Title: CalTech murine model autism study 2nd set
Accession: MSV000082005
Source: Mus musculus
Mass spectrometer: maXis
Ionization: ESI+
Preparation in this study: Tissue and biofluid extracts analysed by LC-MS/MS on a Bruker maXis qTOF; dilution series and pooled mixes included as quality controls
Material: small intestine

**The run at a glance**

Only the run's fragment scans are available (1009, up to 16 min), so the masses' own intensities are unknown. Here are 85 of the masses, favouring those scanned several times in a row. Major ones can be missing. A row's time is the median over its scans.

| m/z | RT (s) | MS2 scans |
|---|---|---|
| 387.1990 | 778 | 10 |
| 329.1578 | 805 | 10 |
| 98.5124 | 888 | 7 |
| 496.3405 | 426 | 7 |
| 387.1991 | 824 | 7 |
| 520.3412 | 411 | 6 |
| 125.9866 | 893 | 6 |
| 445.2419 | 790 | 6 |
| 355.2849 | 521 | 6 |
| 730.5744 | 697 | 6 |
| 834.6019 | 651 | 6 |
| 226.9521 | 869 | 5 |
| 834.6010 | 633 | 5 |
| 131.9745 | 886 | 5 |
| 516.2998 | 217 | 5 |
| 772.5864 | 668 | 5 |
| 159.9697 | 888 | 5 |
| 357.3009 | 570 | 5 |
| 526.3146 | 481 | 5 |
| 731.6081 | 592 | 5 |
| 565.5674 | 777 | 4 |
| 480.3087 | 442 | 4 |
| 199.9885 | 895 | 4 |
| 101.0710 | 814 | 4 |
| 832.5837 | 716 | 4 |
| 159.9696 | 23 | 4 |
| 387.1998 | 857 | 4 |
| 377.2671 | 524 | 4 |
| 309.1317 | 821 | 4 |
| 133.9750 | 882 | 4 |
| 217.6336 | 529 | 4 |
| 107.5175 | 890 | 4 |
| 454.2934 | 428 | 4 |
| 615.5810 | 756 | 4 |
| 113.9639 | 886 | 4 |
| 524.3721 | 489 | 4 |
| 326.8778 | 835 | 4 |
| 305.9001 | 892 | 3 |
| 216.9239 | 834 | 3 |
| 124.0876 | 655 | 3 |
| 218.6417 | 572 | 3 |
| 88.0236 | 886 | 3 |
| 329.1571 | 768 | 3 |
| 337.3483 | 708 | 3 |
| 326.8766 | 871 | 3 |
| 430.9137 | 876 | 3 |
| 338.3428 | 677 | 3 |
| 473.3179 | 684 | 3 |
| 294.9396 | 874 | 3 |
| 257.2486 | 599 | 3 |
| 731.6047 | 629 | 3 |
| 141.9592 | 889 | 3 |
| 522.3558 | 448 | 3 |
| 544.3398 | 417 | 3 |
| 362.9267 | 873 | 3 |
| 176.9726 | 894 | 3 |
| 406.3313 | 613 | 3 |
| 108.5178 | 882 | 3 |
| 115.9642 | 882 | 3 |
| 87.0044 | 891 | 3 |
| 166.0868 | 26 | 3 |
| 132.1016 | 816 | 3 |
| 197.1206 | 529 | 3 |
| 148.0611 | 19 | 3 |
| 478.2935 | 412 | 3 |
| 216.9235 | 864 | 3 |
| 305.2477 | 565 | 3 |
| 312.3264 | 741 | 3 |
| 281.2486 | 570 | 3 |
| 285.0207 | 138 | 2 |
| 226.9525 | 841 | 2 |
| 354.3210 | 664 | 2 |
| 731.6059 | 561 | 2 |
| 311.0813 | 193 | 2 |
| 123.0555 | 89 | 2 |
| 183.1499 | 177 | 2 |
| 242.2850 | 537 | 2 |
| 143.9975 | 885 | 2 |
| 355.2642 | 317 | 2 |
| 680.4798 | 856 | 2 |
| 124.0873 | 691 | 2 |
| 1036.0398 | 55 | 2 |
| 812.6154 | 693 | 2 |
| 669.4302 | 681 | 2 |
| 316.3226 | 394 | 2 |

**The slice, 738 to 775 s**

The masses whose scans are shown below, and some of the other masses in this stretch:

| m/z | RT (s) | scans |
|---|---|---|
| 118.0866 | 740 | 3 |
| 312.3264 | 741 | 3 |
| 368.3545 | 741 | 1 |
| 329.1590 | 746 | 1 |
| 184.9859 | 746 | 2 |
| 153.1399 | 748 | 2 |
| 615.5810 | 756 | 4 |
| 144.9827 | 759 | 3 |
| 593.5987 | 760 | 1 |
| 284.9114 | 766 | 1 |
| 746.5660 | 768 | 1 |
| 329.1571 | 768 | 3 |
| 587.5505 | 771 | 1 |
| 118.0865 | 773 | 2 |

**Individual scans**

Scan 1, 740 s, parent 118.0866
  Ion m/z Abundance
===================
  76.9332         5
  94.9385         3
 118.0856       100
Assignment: Tentative composition C5H12NO2+. This scan alone may not settle the call.

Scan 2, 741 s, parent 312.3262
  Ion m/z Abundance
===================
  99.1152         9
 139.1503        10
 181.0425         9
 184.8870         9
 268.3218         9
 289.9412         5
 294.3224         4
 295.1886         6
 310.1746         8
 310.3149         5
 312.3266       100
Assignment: Tentative composition C20H42NO+. This scan alone may not settle the call.

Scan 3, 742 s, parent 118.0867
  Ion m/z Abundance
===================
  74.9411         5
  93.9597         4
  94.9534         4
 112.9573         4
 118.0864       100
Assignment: Tentative composition C5H12NO2+.

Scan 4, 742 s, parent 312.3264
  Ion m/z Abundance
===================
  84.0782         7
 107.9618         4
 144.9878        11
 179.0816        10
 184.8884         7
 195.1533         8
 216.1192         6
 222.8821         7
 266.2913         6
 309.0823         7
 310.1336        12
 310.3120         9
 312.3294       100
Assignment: Tentative composition C20H42NO+. This scan alone may not settle the call.

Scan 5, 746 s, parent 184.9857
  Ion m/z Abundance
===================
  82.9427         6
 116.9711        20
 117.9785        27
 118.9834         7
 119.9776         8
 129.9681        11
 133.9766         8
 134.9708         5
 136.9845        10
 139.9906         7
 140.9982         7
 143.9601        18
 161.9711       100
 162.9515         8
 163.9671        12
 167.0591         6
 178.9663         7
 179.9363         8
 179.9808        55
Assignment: Reads as inorganic or metal-containing ion. (p = 0.80)

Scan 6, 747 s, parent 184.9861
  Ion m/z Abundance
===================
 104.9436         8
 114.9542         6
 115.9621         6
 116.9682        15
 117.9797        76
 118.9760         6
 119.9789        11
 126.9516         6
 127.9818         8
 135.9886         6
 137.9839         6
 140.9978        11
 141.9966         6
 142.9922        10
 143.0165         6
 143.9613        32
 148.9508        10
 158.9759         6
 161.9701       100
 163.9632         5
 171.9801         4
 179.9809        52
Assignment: Reads as inorganic or metal-containing ion. (p = 0.80)

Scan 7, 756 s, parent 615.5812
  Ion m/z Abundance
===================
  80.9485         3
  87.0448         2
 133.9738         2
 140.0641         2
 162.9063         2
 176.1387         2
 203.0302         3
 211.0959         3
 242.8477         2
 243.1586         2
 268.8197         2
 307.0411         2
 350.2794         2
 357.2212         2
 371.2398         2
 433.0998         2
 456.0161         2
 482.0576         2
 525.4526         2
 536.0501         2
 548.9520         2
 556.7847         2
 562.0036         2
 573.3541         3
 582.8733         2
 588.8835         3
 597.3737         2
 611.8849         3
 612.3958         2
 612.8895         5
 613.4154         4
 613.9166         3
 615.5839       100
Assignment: Tentative composition C38H76N2NaO2+. Another ion of the same compound would help confirm this.

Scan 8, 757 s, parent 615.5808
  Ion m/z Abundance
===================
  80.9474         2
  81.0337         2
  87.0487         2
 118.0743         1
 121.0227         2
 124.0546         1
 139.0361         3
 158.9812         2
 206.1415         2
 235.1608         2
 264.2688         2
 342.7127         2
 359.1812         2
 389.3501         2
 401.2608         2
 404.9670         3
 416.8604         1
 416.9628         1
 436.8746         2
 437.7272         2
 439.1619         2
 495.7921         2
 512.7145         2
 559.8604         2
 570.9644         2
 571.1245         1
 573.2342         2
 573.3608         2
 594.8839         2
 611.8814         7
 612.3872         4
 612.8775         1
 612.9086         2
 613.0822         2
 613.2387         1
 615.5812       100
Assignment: Tentative composition C38H76N2NaO2+. Another ion of the same compound would help confirm this.

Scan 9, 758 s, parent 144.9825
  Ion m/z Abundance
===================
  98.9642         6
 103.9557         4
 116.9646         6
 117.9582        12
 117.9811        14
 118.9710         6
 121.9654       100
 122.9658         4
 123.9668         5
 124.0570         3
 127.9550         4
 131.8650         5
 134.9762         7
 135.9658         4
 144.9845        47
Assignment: Reads as inorganic or metal-containing ion. (p = 0.80)

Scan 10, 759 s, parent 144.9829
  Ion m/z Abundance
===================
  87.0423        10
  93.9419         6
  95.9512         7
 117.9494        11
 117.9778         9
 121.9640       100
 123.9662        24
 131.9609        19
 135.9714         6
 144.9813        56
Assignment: Reads as inorganic or metal-containing ion. (p = 0.80)

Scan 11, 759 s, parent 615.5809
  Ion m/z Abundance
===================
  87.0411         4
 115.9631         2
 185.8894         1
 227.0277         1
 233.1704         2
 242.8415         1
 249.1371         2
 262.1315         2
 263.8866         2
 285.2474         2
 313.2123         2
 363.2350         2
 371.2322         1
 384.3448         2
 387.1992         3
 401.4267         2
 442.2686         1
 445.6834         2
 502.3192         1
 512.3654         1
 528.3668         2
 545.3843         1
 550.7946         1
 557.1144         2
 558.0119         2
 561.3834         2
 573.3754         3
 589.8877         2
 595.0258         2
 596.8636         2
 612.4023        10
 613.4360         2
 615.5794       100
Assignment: Tentative composition C38H76N2NaO2+. Another ion of the same compound would help confirm this.

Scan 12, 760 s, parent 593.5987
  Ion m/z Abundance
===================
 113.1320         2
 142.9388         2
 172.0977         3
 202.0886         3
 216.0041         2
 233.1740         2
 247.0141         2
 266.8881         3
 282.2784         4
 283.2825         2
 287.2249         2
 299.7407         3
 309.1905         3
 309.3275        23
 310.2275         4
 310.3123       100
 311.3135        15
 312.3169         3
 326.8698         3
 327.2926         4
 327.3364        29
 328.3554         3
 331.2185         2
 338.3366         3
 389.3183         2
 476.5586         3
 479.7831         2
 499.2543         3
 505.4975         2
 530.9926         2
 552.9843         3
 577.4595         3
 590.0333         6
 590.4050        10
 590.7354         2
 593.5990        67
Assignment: C38H77N2O2+; most likely C38H76N2O2 as [M+H]+. No structure assigned. This scan alone may not settle the call. (p = 0.74).
Ranked candidates for C38H76N2O2 [M+H]+:
CCCCCCCCCCCCCCCCCC(=O)NCCNC(=O)CCCCCCCCCCCCCCCCC: 0.31
CC(C)CCCCCCCCCCCCCCC(=O)NCCNC(=O)CCCCCCCCCCCCCCC(C)C: 0.03
other: 0.66
Annotated peaks:
m/z 309.3275 C20H41N2+
m/z 310.3123 C20H40NO+
m/z 327.3364 C20H43N2O+
m/z 593.5990 C38H77N2O2+ precursor

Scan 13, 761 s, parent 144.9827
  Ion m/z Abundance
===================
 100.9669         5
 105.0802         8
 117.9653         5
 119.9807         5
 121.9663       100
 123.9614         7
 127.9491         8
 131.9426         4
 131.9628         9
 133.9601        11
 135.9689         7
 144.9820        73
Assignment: Reads as inorganic or metal-containing ion. (p = 0.80)

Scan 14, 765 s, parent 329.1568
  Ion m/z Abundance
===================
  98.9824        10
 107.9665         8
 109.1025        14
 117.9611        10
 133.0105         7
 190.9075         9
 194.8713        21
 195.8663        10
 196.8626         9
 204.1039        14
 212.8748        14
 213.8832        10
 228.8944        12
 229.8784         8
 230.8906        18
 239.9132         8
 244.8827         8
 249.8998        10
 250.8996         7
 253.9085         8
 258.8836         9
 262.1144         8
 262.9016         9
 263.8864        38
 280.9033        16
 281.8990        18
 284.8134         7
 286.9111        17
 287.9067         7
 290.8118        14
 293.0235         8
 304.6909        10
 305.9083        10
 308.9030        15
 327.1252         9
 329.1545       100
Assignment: Not annotated.

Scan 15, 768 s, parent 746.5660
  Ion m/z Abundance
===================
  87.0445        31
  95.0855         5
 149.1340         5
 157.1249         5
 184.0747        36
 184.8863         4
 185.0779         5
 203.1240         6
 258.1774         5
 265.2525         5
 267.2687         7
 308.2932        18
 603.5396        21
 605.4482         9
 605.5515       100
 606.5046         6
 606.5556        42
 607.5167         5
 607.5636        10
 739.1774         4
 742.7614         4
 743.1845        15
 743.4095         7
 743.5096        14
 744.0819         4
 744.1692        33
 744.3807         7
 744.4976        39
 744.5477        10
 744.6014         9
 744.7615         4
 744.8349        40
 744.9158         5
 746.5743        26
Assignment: Tentative composition C41H81NO8P+. (p = 0.85).
Annotated peaks:
m/z 87.0445 C4H7O2+
m/z 95.0855 C7H11+
m/z 149.1340 C11H17+
m/z 265.2525 C18H33O+
m/z 267.2687 C18H35O+
m/z 308.2932 C20H38NO+
m/z 603.5396 C39H71O4+
m/z 605.5515 C39H73O4+
m/z 746.5743 C41H81NO8P+ precursor

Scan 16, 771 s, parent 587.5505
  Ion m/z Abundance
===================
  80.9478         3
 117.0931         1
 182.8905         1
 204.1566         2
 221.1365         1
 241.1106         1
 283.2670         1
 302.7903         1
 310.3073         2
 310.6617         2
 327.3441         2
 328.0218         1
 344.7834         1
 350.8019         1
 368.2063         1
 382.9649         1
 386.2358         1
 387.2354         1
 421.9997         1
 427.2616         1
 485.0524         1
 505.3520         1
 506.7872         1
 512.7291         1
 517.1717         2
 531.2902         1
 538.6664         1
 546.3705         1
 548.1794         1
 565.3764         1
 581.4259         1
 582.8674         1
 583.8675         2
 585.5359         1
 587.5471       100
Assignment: The ion is C36H72N2NaO2+. Another ion of the same compound would help confirm this.

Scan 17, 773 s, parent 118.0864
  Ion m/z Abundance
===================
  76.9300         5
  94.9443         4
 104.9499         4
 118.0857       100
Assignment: Tentative composition C5H12NO2+. This scan alone may not settle the call.

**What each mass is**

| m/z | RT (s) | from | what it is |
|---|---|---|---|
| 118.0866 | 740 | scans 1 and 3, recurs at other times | tentatively C5H12NO2+ (perhaps background, or a peak's tail) |
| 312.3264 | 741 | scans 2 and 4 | tentatively C20H42NO+ |
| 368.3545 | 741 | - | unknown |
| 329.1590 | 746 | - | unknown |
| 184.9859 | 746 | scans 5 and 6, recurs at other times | probably an inorganic or metal-containing ion (perhaps background, or a peak's tail) |
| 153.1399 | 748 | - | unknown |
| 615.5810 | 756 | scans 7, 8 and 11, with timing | probably [M+Na]+ of the molecule that gives 593.5987 (C38H76N2O2) |
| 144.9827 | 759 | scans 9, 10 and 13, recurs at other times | probably an inorganic or metal-containing ion (perhaps background, or a peak's tail) |
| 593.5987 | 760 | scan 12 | probably C38H76N2O2 [M+H]+ |
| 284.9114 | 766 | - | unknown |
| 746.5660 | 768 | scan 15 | tentatively C41H81NO8P+ |
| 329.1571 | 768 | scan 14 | unknown |
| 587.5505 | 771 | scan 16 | probably C36H72N2NaO2+ |
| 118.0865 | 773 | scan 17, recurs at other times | tentatively C5H12NO2+ (perhaps background, or a peak's tail) |

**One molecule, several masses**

- At 760 s, 2 masses probably come from one molecule, C38H76N2O2: 593.5987 [M+H]+ and 615.5810 [M+Na]+.